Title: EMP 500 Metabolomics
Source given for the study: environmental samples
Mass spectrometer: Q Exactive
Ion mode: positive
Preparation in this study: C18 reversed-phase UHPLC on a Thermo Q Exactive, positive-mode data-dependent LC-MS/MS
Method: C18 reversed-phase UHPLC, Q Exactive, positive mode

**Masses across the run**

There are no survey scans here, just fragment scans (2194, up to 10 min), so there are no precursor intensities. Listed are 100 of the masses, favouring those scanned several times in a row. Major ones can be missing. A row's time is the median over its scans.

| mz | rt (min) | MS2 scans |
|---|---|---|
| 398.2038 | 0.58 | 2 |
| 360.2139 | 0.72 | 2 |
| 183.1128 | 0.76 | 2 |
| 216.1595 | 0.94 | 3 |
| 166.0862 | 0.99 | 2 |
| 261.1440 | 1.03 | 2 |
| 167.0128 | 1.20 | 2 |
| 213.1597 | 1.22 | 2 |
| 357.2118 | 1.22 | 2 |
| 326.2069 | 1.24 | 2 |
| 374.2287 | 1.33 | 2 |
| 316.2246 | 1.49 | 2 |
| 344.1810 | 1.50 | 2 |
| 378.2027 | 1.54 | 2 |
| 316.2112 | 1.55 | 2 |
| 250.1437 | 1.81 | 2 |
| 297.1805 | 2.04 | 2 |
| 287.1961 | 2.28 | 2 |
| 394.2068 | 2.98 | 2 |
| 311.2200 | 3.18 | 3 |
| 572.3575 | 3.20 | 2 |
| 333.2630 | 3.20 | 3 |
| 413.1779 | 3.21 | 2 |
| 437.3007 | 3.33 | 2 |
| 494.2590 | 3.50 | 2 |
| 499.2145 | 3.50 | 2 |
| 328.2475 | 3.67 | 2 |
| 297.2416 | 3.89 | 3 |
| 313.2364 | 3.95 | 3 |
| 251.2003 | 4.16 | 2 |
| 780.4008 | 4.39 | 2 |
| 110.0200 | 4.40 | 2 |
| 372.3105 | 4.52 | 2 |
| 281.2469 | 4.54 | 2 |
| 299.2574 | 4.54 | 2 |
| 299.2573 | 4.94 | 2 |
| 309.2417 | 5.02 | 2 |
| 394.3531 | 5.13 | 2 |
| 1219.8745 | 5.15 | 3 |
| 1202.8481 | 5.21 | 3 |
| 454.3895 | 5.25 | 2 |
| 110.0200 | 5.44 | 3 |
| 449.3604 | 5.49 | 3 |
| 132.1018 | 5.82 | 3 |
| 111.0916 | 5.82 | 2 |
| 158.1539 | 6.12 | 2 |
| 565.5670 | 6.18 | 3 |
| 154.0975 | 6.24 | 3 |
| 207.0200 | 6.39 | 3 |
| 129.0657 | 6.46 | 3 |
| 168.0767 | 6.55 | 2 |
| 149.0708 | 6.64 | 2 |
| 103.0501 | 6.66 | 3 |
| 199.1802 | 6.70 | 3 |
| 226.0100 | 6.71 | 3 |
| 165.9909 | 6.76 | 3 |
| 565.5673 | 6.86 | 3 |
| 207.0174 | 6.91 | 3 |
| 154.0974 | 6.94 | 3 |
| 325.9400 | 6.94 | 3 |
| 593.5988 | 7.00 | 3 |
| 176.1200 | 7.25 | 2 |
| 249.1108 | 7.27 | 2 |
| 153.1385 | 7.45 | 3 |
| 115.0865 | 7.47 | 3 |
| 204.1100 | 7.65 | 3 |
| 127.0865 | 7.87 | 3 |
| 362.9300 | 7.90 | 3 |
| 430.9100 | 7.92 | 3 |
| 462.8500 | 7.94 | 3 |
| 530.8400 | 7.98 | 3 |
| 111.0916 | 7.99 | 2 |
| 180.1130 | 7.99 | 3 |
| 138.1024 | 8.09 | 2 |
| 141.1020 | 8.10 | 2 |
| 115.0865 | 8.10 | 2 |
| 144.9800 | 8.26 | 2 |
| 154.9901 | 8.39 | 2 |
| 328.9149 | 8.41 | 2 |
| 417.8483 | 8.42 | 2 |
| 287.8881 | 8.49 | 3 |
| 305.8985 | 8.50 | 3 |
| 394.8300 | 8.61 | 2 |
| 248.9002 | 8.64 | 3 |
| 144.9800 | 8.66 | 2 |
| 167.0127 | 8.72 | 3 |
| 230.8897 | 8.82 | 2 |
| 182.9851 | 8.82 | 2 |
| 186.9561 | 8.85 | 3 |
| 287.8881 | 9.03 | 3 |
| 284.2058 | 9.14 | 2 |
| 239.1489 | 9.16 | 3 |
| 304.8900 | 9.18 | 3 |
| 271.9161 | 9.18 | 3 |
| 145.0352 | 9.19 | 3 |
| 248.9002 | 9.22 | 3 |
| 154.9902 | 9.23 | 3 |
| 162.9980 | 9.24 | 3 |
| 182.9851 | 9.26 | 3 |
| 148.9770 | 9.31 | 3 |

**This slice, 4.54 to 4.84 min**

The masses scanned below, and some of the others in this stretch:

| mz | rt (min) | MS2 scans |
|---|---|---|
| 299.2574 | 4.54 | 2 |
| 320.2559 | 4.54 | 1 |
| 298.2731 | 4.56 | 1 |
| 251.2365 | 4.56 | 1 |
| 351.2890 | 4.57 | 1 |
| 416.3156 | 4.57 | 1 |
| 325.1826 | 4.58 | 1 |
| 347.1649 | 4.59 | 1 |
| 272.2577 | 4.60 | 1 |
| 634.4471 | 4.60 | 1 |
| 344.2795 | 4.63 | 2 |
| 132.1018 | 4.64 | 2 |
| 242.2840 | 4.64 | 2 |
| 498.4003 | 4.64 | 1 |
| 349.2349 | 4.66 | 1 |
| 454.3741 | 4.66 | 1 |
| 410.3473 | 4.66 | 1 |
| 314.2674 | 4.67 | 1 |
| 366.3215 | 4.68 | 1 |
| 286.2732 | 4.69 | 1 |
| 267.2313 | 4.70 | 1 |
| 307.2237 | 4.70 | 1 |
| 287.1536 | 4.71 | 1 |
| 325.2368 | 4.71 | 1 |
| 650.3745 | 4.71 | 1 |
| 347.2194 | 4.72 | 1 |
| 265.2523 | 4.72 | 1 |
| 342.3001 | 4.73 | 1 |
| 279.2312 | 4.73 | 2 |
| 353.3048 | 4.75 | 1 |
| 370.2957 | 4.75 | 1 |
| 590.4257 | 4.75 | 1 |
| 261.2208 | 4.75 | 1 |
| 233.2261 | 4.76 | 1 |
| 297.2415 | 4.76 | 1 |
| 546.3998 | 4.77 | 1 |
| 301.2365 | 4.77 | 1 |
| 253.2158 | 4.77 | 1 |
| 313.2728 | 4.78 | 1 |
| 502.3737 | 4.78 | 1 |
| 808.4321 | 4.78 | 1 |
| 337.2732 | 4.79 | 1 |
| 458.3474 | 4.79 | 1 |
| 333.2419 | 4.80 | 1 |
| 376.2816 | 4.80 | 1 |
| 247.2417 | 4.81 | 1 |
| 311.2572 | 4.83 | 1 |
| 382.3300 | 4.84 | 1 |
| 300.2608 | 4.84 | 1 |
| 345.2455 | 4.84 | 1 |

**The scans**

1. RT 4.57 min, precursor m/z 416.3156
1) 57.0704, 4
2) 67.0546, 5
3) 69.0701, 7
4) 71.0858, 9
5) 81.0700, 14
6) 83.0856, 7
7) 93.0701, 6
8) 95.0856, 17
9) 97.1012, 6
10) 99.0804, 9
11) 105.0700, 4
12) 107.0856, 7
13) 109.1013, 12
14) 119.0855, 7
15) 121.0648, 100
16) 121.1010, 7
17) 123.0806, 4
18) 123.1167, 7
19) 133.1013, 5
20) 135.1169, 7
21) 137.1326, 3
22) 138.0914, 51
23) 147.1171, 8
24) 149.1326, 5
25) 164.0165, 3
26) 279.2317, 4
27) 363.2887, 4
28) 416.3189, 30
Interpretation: Likely formula C26H41NO3 ([M+H]+, ion C26H42NO3+). Class: Phenols.
Peaks: 67.0546: C5H7+ | 69.0701: C5H9+ | 71.0858: C5H11+ | 81.0700: C6H9+ | 83.0856: C6H11+ | 93.0701: C7H9+ | 95.0856: C7H11+ | 97.1012: C7H13+ | 99.0804: C6H11O+ | 105.0700: C8H9+ | 107.0856: C8H11+ | 109.1013: C8H13+ | 119.0855: C9H11+ | 121.0648: C8H9O+ | 121.1010: C9H13+ | 123.0806: C8H11O+ | 123.1167: C9H15+ | 133.1013: C10H13+ | 135.1169: C10H15+ | 138.0914: C8H12NO+ | 147.1171: C11H15+ | 149.1326: C11H17+ | 279.2317: C18H31O2+ loss of C8H11NO | 363.2887: C23H39O3+ loss of C3H3N | 416.3189: precursor

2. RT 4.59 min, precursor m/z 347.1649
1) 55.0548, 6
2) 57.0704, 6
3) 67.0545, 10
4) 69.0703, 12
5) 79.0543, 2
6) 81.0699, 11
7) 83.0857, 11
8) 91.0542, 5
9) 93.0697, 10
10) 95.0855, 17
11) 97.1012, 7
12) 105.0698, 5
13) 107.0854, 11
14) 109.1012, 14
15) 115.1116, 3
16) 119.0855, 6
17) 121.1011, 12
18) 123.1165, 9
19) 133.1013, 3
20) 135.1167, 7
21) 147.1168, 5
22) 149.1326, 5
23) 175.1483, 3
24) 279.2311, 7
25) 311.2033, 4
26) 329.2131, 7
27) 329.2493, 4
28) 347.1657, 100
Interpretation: Likely formula C18H28O3S ([M+Na]+, ion C18H28NaO3S+). Another ion of the same compound would help confirm this.
Peaks: 55.0548: C4H7+ | 57.0704: C4H9+ | 67.0545: C5H7+ | 69.0703: C5H9+ | 79.0543: C6H7+ | 81.0699: C6H9+ | 83.0857: C6H11+ | 91.0542: C7H7+ | 93.0697: C7H9+ | 95.0855: C7H11+ | 97.1012: C7H13+ | 105.0698: C8H9+ | 107.0854: C8H11+ | 109.1012: C8H13+ | 115.1116: C7H15O+ | 119.0855: C9H11+ | 121.1011: C9H13+ | 123.1165: C9H15+ | 133.1013: C10H13+ | 135.1167: C10H15+ | 147.1168: C11H15+ | 149.1326: C11H17+ loss of C7H11NaO3S | 175.1483: C13H19+ loss of C5H9NaO3S | 347.1657: precursor

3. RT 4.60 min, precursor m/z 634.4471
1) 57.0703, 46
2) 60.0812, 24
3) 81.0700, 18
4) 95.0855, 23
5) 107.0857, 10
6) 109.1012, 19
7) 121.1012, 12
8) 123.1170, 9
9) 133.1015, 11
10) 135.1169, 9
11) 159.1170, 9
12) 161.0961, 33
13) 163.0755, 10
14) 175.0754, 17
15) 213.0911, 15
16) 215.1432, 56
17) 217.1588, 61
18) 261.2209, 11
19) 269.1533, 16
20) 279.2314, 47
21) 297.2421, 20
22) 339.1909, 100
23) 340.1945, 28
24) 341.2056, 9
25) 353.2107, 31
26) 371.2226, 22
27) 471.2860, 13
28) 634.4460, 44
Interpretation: By mass alone: 159.1170 C12H15+, 135.1169 C10H15+, 133.1015 C10H13+, 123.1170 C9H15+, 121.1012 C9H13+, 109.1012 C8H13+, 107.0857 C8H11+, 95.0855 C7H11+, 81.0700 C6H9+, 60.0812 C3H10N+, 57.0703 C4H9+. Candidate ion formulas, none certain: C33H65NO8P+, score 0.18. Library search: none.

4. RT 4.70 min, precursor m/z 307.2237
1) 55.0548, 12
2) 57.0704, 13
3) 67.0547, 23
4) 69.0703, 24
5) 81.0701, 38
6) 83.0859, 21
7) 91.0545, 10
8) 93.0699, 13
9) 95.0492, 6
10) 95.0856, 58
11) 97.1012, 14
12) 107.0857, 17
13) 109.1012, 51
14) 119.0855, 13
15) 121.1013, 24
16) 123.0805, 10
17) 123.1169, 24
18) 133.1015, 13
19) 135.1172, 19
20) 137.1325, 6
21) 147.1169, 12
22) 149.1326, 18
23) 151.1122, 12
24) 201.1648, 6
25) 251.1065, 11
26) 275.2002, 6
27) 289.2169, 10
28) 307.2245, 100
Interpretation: Best ion formula, uncertain: C17H32NaO3+.
Peaks: 55.0548: C4H7+ | 57.0704: C4H9+ | 67.0547: C5H7+ | 69.0703: C5H9+ | 81.0701: C6H9+ | 83.0859: C6H11+ | 91.0545: C7H7+ | 93.0699: C7H9+ | 95.0492: C6H7O+ | 95.0856: C7H11+ | 97.1012: C7H13+ | 107.0857: C8H11+ | 109.1012: C8H13+ loss of C9H19NaO3 | 119.0855: C9H11+ | 121.1013: C9H13+ | 123.0805: C8H11O+ | 123.1169: C9H15+ loss of C8H17NaO3 | 133.1015: C10H13+ | 135.1172: C10H15+ | 137.1325: C10H17+ loss of C7H15NaO3 | 147.1169: C11H15+ | 149.1326: C11H17+ | 151.1122: C10H15O+ | 201.1648: C15H21+ | 307.2245: precursor

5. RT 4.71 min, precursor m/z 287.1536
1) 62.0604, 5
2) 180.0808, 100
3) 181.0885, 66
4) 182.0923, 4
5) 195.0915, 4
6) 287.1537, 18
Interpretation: Likely formula C20H18N2 ([M+H]+, ion C20H19N2+).
Peaks: 180.0808: C13H10N+ loss of C7H9N | 181.0885: C13H11N+• | 195.0915: C13H11N2+ loss of C7H8 | 287.1537: precursor

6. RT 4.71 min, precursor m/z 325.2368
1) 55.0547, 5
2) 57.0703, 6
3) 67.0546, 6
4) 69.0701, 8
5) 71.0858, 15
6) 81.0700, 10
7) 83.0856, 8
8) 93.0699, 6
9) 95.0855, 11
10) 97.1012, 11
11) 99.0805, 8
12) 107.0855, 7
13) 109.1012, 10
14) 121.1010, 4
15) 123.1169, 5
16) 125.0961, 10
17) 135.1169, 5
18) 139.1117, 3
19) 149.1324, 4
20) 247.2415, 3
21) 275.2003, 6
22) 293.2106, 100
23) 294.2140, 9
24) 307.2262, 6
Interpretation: Tentatively the lipid FA 18:3;O2 methyl ester (C19H32O4, [M+H]+).
Peaks: 55.0547: C4H7+ | 57.0703: C4H9+ | 67.0546: C5H7+ | 69.0701: C5H9+ | 71.0858: C5H11+ | 81.0700: C6H9+ | 83.0856: C6H11+ | 93.0699: C7H9+ | 95.0855: C7H11+ | 97.1012: C7H13+ | 99.0805: C6H11O+ | 107.0855: C8H11+ | 109.1012: C8H13+ | 121.1010: C9H13+ | 123.1169: C9H15+ | 125.0961: C8H13O+ | 135.1169: C10H15+ loss of C9H18O4 | 149.1324: C11H17+ loss of C8H16O4 | 275.2003: C18H27O2+ | 293.2106: C18H29O3+ loss of CH4O | 307.2262: C19H31O3+ loss of H2O

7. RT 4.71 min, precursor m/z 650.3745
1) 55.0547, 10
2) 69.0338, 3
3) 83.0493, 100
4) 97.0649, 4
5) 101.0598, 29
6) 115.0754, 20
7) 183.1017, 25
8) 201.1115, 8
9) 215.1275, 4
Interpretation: Likely formula C31H52O13 ([M+NH4]+, ion C31H56NO13+). Class: Carboxylic acids and derivatives.
Ranked candidates for C31H52O13 [M+NH4]+: 0.10 COC(=O)C(OC(=O)C(OC(=O)C(OC(=O)C(OC(=O)C(OC(=O)C(O)C(C)C)C(C)C)C(C)C)C(C)C)C(C)C)C(C)C | 0.90 something else
Peaks: 55.0547: C4H7+ | 83.0493: C5H7O+ | 101.0598: C5H9O2+ | 115.0754: C6H11O2+ | 183.1017: C10H15O3+ | 201.1115: C10H17O4+

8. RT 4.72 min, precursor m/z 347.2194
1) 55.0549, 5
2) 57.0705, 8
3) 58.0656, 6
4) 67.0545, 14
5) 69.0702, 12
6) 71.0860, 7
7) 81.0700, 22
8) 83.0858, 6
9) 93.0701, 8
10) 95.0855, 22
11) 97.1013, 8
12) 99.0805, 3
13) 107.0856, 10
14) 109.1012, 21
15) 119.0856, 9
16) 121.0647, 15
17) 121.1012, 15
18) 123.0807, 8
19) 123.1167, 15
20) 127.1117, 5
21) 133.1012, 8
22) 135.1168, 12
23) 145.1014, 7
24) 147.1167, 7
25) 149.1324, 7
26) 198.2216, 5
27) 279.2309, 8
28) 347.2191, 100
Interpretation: Elutes with scan 6, and together they fit one molecule, C19H32O4, as [M+H]+ there and [M+Na]+ here. Without that clue: By mass alone: 149.1324 C11H17+, 147.1167 C11H15+, 145.1014 C11H13+, 135.1168 C10H15+, 133.1012 C10H13+, 123.1167 C9H15+, 123.0807 C8H11O+, 121.1012 C9H13+, 119.0856 C9H11+, 109.1012 C8H13+, 107.0856 C8H11+, 97.1013 C7H13+, 95.0855 C7H11+, 93.0701 C7H9+, 83.0858 C6H11+, 81.0700 C6H9+, 71.0860 C5H11+, 69.0702 C5H9+, 67.0545 C5H7+, 58.0656 C3H8N+, 57.0705 C4H9+, 55.0549 C4H7+. No formula scored well. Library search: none.

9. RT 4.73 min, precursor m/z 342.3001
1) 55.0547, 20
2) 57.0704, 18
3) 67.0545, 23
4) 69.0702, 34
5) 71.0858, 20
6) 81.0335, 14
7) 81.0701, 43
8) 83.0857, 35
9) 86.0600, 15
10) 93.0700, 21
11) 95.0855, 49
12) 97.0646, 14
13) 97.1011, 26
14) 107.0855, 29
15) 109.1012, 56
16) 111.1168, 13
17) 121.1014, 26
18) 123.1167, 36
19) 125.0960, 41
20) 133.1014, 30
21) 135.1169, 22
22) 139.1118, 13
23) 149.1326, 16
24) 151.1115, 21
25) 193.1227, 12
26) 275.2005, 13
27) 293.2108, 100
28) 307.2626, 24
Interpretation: Likely formula C20H36O3 ([M+NH4]+, ion C20H40NO3+).
Peaks: 55.0547: C4H7+ | 57.0704: C4H9+ | 67.0545: C5H7+ | 69.0702: C5H9+ | 71.0858: C5H11+ | 81.0335: C5H5O+ | 81.0701: C6H9+ | 83.0857: C6H11+ | 93.0700: C7H9+ | 95.0855: C7H11+ | 97.0646: C6H9O+ | 97.1011: C7H13+ | 107.0855: C8H11+ | 109.1012: C8H13+ | 111.1168: C8H15+ | 121.1014: C9H13+ | 123.1167: C9H15+ | 125.0960: C8H13O+ | 133.1014: C10H13+ | 135.1169: C10H15+ | 139.1118: C9H15O+ | 149.1326: C11H17+ | 151.1115: C10H15O+ | 307.2626: C20H35O2+ loss of H2O + NH3

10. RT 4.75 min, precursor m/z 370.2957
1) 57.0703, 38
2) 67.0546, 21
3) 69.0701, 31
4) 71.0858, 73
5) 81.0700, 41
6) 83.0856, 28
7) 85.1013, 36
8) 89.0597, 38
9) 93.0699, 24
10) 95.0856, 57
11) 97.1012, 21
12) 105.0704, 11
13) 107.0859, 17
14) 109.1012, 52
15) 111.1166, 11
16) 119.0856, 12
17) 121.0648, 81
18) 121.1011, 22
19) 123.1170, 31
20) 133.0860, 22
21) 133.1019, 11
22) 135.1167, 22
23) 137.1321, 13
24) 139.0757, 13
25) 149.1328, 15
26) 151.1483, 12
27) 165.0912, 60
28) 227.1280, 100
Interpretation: The ion is C21H40NO4+. This scan alone may not settle the call.
Peaks: 57.0703: C4H9+ | 67.0546: C5H7+ | 69.0701: C5H9+ | 71.0858: C5H11+ | 81.0700: C6H9+ | 83.0856: C6H11+ | 85.1013: C6H13+ | 93.0699: C7H9+ | 95.0856: C7H11+ | 97.1012: C7H13+ | 105.0704: C8H9+ | 107.0859: C8H11+ | 109.1012: C8H13+ | 111.1166: C8H15+ | 119.0856: C9H11+ | 121.0648: C8H9O+ | 121.1011: C9H13+ | 123.1170: C9H15+ | 133.1019: C10H13+ | 135.1167: C10H15+ | 137.1321: C10H17+ | 139.0757: C8H11O2+ | 149.1328: C11H17+ | 151.1483: C11H19+ | 165.0912: C10H13O2+ | 227.1280: C12H19O4+ loss of C9H21N

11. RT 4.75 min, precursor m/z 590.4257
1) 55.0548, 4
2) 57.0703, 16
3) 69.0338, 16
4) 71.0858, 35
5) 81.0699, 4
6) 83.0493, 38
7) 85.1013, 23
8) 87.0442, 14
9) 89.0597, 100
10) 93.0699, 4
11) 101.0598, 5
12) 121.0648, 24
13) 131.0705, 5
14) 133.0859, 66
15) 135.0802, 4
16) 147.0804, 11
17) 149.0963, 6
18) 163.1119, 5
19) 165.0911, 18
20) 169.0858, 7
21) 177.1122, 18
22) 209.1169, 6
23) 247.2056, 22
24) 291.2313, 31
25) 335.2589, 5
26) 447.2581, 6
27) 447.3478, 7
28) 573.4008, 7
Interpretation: [M+NH4]+ of C31H56O9; a weak lead is CCCCCCCCCc1ccc(OCCOCCOCCOCCOCCOCCOCCOCCO)cc1 or something close to it. Class: Phenol ethers.
Ranked candidates for C31H56O9 [M+NH4]+: 0.42 CCCCCCCCCc1ccc(OCCOCCOCCOCCOCCOCCOCCOCCO)cc1 | 0.07 CCCCCCC(C)(C)c1ccc(OCCOCCOCCOCCOCCOCCOCCOCCO)cc1 | 0.03 CCC(C)CCC(CC)c1ccc(OCCOCCOCCOCCOCCOCCOCCOCCO)cc1 | 0.48 something else
Peaks: 55.0548: C4H7+ | 57.0703: C4H9+ | 69.0338: C4H5O+ | 71.0858: C5H11+ | 83.0493: C5H7O+ | 85.1013: C6H13+ | 87.0442: C4H7O2+ | 93.0699: C7H9+ | 101.0598: C5H9O2+ | 121.0648: C8H9O+ | 131.0705: C6H11O3+ | 135.0802: C9H11O+ | 147.0804: C10H11O+ | 149.0963: C10H13O+ | 163.1119: C11H15O+ | 165.0911: C10H13O2+ | 169.0858: C9H13O3+ | 209.1169: C12H17O3+ | 247.2056: C17H27O+ | 291.2313: C19H31O2+ | 447.2581: C22H39O9+ loss of C9H21N | 447.3478: C28H47O4+ | 573.4008: C31H57O9+ loss of NH3

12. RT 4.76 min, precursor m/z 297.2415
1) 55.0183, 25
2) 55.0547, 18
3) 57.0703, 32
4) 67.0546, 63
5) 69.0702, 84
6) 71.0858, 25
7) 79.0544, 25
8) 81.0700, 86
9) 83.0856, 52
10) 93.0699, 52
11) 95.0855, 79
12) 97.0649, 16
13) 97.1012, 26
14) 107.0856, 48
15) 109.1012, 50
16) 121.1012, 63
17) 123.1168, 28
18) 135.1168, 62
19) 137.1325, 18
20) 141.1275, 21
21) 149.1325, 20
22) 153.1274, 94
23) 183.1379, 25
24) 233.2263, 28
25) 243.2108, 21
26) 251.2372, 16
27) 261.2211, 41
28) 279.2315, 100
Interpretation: Probably FA 18:2;O, C18H32O3, as [M+H]+.
Peaks: 55.0183: C3H3O+ | 55.0547: C4H7+ | 57.0703: C4H9+ | 67.0546: C5H7+ | 69.0702: C5H9+ | 71.0858: C5H11+ | 79.0544: C6H7+ | 81.0700: C6H9+ | 83.0856: C6H11+ | 93.0699: C7H9+ | 95.0855: C7H11+ | 97.0649: C6H9O+ | 97.1012: C7H13+ | 107.0856: C8H11+ loss of C10H22O3 | 109.1012: C8H13+ loss of C10H20O3 | 121.1012: C9H13+ loss of C9H20O3 | 123.1168: C9H15+ loss of C9H18O3 | 135.1168: C10H15+ loss of C8H18O3 | 137.1325: C10H17+ loss of C8H16O3 | 141.1275: C9H17O+ loss of C9H16O2 | 149.1325: C11H17+ loss of C7H16O3 | 153.1274: C10H17O+ loss of C8H16O2 | 183.1379: C11H19O2+ loss of C7H14O | 233.2263: C17H29+ loss of CH2O2 + H2O | 243.2108: C18H27+ loss of 3 H2O | 251.2372: C17H31O+ loss of CH2O2 | 261.2211: C18H29O+ loss of 2 H2O | 279.2315: C18H31O2+ loss of H2O

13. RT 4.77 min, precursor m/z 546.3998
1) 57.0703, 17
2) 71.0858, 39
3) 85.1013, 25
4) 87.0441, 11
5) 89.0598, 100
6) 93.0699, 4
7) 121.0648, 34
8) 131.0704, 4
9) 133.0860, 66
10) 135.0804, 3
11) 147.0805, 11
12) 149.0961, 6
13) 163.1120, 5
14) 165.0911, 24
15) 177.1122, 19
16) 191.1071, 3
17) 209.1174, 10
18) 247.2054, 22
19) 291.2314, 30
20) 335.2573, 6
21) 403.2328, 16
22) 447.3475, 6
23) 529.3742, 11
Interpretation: [M+NH4]+ of C29H52O8; a weak lead is CCCCCCCCCc1ccc(OCCOCCOCCOCCOCCOCCOCCO)cc1 or something close to it.
Ranked candidates for C29H52O8 [M+NH4]+: 0.22 CCCCCCCCCc1ccc(OCCOCCOCCOCCOCCOCCOCCO)cc1 | 0.18 CCCCCCC(C)(C)c1ccc(OCCOCCOCCOCCOCCOCCOCCO)cc1 | 0.60 something else
Peaks: 57.0703: C4H9+ | 71.0858: C5H11+ | 85.1013: C6H13+ | 87.0441: C4H7O2+ | 93.0699: C7H9+ | 121.0648: C8H9O+ | 147.0805: C10H11O+ | 149.0961: C10H13O+ | 163.1120: C11H15O+ | 165.0911: C10H13O2+ | 209.1174: C12H17O3+ | 247.2054: C17H27O+ | 291.2314: C19H31O2+ | 403.2328: C20H35O8+ loss of C9H21N | 447.3475: C28H47O4+ | 529.3742: C29H53O8+ loss of NH3

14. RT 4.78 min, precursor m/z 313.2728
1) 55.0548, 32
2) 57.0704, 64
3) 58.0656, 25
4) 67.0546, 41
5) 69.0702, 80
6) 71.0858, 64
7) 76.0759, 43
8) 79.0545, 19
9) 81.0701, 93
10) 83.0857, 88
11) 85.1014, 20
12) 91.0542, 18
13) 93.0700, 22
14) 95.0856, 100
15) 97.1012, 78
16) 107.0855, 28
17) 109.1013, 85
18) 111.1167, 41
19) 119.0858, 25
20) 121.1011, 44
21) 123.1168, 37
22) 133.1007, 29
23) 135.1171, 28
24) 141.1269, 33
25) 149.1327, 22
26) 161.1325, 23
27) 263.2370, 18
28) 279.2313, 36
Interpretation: Likely formula C19H36O3 ([M+H]+, ion C19H37O3+). Class: Fatty Acyls.
Peaks: 55.0548: C4H7+ | 57.0704: C4H9+ | 67.0546: C5H7+ | 69.0702: C5H9+ | 71.0858: C5H11+ | 79.0545: C6H7+ | 81.0701: C6H9+ | 83.0857: C6H11+ | 85.1014: C6H13+ | 91.0542: C7H7+ | 93.0700: C7H9+ | 95.0856: C7H11+ | 97.1012: C7H13+ | 107.0855: C8H11+ | 109.1013: C8H13+ | 111.1167: C8H15+ | 119.0858: C9H11+ | 121.1011: C9H13+ | 123.1168: C9H15+ loss of C10H22O3 | 133.1007: C10H13+ | 135.1171: C10H15+ | 141.1269: C9H17O+ loss of C10H20O2 | 149.1327: C11H17+ | 161.1325: C12H17+ | 263.2370: C18H31O+ | 279.2313: C18H31O2+

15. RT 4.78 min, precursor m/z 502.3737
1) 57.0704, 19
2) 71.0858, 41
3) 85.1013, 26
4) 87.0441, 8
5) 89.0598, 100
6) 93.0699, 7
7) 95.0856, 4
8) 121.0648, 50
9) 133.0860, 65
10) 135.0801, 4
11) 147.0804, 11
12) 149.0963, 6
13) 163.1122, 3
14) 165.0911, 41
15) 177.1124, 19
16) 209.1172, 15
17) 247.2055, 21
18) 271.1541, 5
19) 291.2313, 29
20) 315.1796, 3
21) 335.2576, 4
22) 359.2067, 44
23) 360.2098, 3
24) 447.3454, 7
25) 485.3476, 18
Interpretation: The ion is C27H52NO7+. Class: Benzene and substituted derivatives.
Peaks: 57.0704: C4H9+ | 71.0858: C5H11+ | 85.1013: C6H13+ | 87.0441: C4H7O2+ | 93.0699: C7H9+ | 121.0648: C8H9O+ | 147.0804: C10H11O+ | 149.0963: C10H13O+ | 165.0911: C10H13O2+ | 209.1172: C12H17O3+ | 247.2055: C17H27O+ | 271.1541: C14H23O5+ | 359.2067: C18H31O7+ loss of C9H21N | 485.3476: C27H49O7+ loss of NH3

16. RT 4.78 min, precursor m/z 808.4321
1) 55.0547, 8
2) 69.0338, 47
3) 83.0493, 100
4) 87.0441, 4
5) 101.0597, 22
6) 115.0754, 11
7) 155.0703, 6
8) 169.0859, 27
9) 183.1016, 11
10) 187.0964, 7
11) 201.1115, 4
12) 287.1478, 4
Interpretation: Likely formula C38H62O17 ([M+NH4]+, ion C38H66NO17+).
Peaks: 55.0547: C4H7+ | 69.0338: C4H5O+ | 83.0493: C5H7O+ | 87.0441: C4H7O2+ | 101.0597: C5H9O2+ | 115.0754: C6H11O2+ | 155.0703: C8H11O3+ | 169.0859: C9H13O3+ | 183.1016: C10H15O3+ | 187.0964: C9H15O4+ | 201.1115: C10H17O4+

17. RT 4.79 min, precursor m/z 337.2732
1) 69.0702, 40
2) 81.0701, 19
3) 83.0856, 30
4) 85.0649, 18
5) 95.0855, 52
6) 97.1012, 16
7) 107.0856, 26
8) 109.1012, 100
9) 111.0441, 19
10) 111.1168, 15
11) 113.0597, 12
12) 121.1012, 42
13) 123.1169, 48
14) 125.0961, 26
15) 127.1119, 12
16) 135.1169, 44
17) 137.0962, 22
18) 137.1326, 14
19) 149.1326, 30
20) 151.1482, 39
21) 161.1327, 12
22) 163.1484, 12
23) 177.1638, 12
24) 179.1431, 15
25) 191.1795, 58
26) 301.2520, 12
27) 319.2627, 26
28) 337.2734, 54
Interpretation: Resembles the [M+H]+ spectrum of FA 18:2 (m/z 281.2475); the precursor differs by +C3H4O. (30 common, 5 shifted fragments) That gives C21H36O3 ([M+H]+). The link is tentative.
Peaks: 69.0702: C5H9+ | 81.0701: C6H9+ | 83.0856: C6H11+ | 95.0855: C7H11+ | 97.1012: C7H13+ | 107.0856: C8H11+ | 109.1012: C8H13+ | 111.1168: C8H15+ | 121.1012: C9H13+ | 123.1169: C9H15+ | 125.0961: C8H13O+ | 127.1119: C8H15O+ | 135.1169: C10H15+ | 137.0962: C9H13O+ | 137.1326: C10H17+ | 149.1326: C11H17+ loss of C10H20O3 | 151.1482: C11H19+ loss of C10H18O3 | 161.1327: C12H17+ loss of C9H20O3 | 163.1484: C12H19+ loss of C9H18O3 | 179.1431: C12H19O+ loss of C9H18O2 | 301.2520: C21H33O+ loss of 2 H2O | 319.2627: C21H35O2+ loss of H2O | 337.2734: precursor

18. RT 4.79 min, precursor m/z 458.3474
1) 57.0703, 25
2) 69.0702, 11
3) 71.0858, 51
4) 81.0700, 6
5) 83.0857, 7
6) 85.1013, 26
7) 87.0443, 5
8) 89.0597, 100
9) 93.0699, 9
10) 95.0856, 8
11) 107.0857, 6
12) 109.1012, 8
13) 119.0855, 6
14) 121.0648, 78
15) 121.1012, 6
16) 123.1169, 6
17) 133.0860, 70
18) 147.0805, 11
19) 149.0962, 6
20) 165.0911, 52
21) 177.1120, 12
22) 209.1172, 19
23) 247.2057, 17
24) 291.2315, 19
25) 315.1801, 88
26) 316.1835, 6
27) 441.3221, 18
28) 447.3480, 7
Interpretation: Likely formula C25H44O6 ([M+NH4]+, ion C25H48NO6+).
Ranked candidates for C25H44O6 [M+NH4]+: 0.28 CCCCCCC(C)(C)c1ccc(OCCOCCOCCOCCOCCO)cc1 | 0.14 CCCCCCCCCc1ccc(OCCOCCOCCOCCOCCO)cc1 | 0.58 something else
Peaks: 57.0703: C4H9+ | 69.0702: C5H9+ | 71.0858: C5H11+ | 81.0700: C6H9+ | 83.0857: C6H11+ | 85.1013: C6H13+ | 87.0443: C4H7O2+ | 93.0699: C7H9+ | 95.0856: C7H11+ | 107.0857: C8H11+ | 109.1012: C8H13+ | 119.0855: C9H11+ | 121.0648: C8H9O+ | 121.1012: C9H13+ | 123.1169: C9H15+ | 147.0805: C10H11O+ | 149.0962: C10H13O+ | 165.0911: C10H13O2+ | 209.1172: C12H17O3+ | 247.2057: C17H27O+ | 315.1801: C16H27O6+ loss of C9H21N | 441.3221: C25H45O6+ loss of NH3

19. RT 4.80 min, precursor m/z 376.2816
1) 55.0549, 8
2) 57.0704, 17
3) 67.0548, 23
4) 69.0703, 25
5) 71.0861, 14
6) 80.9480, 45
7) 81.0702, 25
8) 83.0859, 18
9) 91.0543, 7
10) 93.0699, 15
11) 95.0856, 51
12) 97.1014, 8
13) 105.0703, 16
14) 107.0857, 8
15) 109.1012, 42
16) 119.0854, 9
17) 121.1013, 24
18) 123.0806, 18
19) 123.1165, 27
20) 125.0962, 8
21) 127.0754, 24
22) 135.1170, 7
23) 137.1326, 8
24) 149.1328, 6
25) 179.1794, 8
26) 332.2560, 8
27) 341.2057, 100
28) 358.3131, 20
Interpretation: By mass alone: 149.1328 C11H17+, 137.1326 C10H17+, 135.1170 C10H15+, 123.1165 C9H15+, 121.1013 C9H13+, 119.0854 C9H11+, 109.1012 C8H13+, 107.0857 C8H11+, 105.0703 C8H9+, 97.1014 C7H13+, 95.0856 C7H11+, 93.0699 C7H9+, 91.0543 C7H7+, 83.0859 C6H11+, 81.0702 C6H9+, 71.0861 C5H11+, 69.0703 C5H9+, 67.0548 C5H7+, 57.0704 C4H9+, 55.0549 C4H7+. No formula scored well. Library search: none.

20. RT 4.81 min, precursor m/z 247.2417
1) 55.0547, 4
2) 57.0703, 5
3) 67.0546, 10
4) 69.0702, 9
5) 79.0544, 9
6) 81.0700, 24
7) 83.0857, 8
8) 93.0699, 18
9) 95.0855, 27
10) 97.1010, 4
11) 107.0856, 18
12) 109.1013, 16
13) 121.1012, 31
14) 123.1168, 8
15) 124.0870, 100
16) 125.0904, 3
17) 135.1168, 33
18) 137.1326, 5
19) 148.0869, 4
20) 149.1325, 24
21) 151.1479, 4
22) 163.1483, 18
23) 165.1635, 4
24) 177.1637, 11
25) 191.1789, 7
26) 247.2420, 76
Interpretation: The ion is C18H31+.
Ranked candidates: 0.16 octadeca-7,9,12-trien-6-ol, CCCCCC=CCC=CC=CC(O)CCCCC as [M+H-H2O]+ | 0.08 octadeca-9,12,15-trien-8-ol, CCC=CCC=CCC=CC(O)CCCCCCC as [M+H-H2O]+ | 0.06 octadeca-3,6,9,12-tetraene, CCC=CCC=CCC=CCC=CCCCCC as [M+H]+ | 0.70 something else
Peaks: 55.0547: C4H7+ loss of C14H24 | 57.0703: C4H9+ loss of C14H22 | 67.0546: C5H7+ loss of C13H24 | 69.0702: C5H9+ loss of C13H22 | 79.0544: C6H7+ loss of C12H24 | 81.0700: C6H9+ loss of C12H22 | 83.0857: C6H11+ loss of C12H20 | 93.0699: C7H9+ loss of C11H22 | 95.0855: C7H11+ loss of C11H20 | 97.1010: C7H13+ loss of C11H18 | 107.0856: C8H11+ loss of C10H20 | 109.1013: C8H13+ loss of C10H18 | 121.1012: C9H13+ loss of C9H18 | 123.1168: C9H15+ loss of C9H16 | 135.1168: C10H15+ loss of C8H16 | 137.1326: C10H17+ loss of C8H14 | 149.1325: C11H17+ loss of C7H14 | 151.1479: C11H19+ loss of C7H12 | 163.1483: C12H19+ loss of C6H12 | 177.1637: C13H21+ loss of C5H10 | 191.1789: C14H23+ loss of C4H8 | 247.2420: precursor

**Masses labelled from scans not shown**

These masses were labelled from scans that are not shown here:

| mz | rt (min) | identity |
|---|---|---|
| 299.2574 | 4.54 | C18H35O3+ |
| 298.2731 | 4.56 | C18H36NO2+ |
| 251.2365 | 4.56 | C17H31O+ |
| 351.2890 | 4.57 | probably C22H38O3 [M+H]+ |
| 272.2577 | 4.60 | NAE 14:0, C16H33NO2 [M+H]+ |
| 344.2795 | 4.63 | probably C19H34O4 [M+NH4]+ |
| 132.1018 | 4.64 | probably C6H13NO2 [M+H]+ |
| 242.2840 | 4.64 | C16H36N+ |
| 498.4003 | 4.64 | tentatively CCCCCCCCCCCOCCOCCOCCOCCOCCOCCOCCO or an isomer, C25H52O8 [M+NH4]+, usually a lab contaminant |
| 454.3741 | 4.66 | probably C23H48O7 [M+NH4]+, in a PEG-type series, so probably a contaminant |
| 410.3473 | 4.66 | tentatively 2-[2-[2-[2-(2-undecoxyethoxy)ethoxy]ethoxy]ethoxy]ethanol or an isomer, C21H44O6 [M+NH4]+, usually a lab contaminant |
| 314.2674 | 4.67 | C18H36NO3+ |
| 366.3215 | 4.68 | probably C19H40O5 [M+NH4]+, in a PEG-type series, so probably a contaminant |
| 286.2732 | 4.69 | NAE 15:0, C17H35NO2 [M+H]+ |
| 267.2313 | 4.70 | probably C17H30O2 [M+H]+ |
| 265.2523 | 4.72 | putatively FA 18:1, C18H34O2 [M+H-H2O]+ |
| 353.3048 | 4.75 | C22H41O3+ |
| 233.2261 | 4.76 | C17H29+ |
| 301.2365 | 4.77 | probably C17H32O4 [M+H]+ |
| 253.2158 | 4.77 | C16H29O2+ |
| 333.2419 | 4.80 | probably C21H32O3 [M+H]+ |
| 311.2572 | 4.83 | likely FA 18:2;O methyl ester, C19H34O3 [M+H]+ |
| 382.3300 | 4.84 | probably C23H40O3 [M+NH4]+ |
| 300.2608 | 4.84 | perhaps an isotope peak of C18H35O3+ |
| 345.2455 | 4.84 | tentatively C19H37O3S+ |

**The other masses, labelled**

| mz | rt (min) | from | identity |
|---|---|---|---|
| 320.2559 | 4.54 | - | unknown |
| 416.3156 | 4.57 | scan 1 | probably C26H41NO3 [M+H]+ |
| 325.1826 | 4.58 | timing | probably [M+H]+ of the molecule that gives 347.1649 (C18H28O3S) |
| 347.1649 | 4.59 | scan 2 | probably C18H28O3S [M+Na]+ |
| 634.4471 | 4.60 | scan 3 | unknown |
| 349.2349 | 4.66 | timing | probably [M+Na]+ of the molecule that gives 344.2795 (C19H34O4) |
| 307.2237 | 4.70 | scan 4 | tentatively C17H32NaO3+ |
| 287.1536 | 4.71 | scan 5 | probably C20H18N2 [M+H]+ |
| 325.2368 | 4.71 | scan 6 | tentatively FA 18:3;O2 methyl ester, C19H32O4 [M+H]+ |
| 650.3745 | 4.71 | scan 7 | probably C31H52O13 [M+NH4]+ |
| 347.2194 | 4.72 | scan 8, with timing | probably [M+Na]+ of the molecule that gives 325.2368 (tentatively FA 18:3;O2 methyl ester) |
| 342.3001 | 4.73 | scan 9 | probably C20H36O3 [M+NH4]+ |
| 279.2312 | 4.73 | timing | probably [M+H-H2O]+ of the molecule that gives 297.2415 (likely FA 18:2;O) |
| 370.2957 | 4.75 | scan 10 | probably C21H40NO4+, in a PEG-type series, so probably a contaminant |
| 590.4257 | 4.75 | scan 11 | tentatively CCCCCCCCCc1ccc(OCCOCCOCCOCCOCCOCCOCCOCCO)cc1 or an isomer, C31H56O9 [M+NH4]+, usually a lab contaminant |
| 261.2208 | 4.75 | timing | probably [M+H-2H2O]+ of the molecule that gives 297.2415 (likely FA 18:2;O) |
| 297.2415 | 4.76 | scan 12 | likely FA 18:2;O, C18H32O3 [M+H]+ |
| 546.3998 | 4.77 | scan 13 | tentatively CCCCCCCCCc1ccc(OCCOCCOCCOCCOCCOCCOCCO)cc1 or an isomer, C29H52O8 [M+NH4]+, usually a lab contaminant |
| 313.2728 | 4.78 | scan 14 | probably C19H36O3 [M+H]+ |
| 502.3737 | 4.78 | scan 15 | C27H52NO7+, in a PEG-type series, so probably a contaminant |
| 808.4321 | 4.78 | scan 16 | probably C38H62O17 [M+NH4]+ |
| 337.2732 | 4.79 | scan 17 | probably C21H36O3 [M+H]+ |
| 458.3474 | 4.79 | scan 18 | probably C25H44O6 [M+NH4]+, in a PEG-type series, so probably a contaminant |
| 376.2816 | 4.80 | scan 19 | unknown |
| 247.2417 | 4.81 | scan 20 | C18H31+ |

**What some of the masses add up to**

- At 4.59 min, 2 masses probably come from one molecule, C18H28O3S: 347.1649 [M+Na]+ and 325.1826 [M+H]+.
- At 4.63 min, 2 masses probably come from one molecule, C19H34O4: 344.2795 [M+NH4]+ and 349.2349 [M+Na]+.
- At 4.71 min, 2 masses probably come from one molecule, tentatively FA 18:3;O2 methyl ester (C19H32O4): 325.2368 [M+H]+ and 347.2194 [M+Na]+.
- At 4.76 min, 3 masses probably come from one molecule, likely FA 18:2;O (C18H32O3): 297.2415 [M+H]+, 279.2312 [M+H-H2O]+ and 261.2208 [M+H-2H2O]+.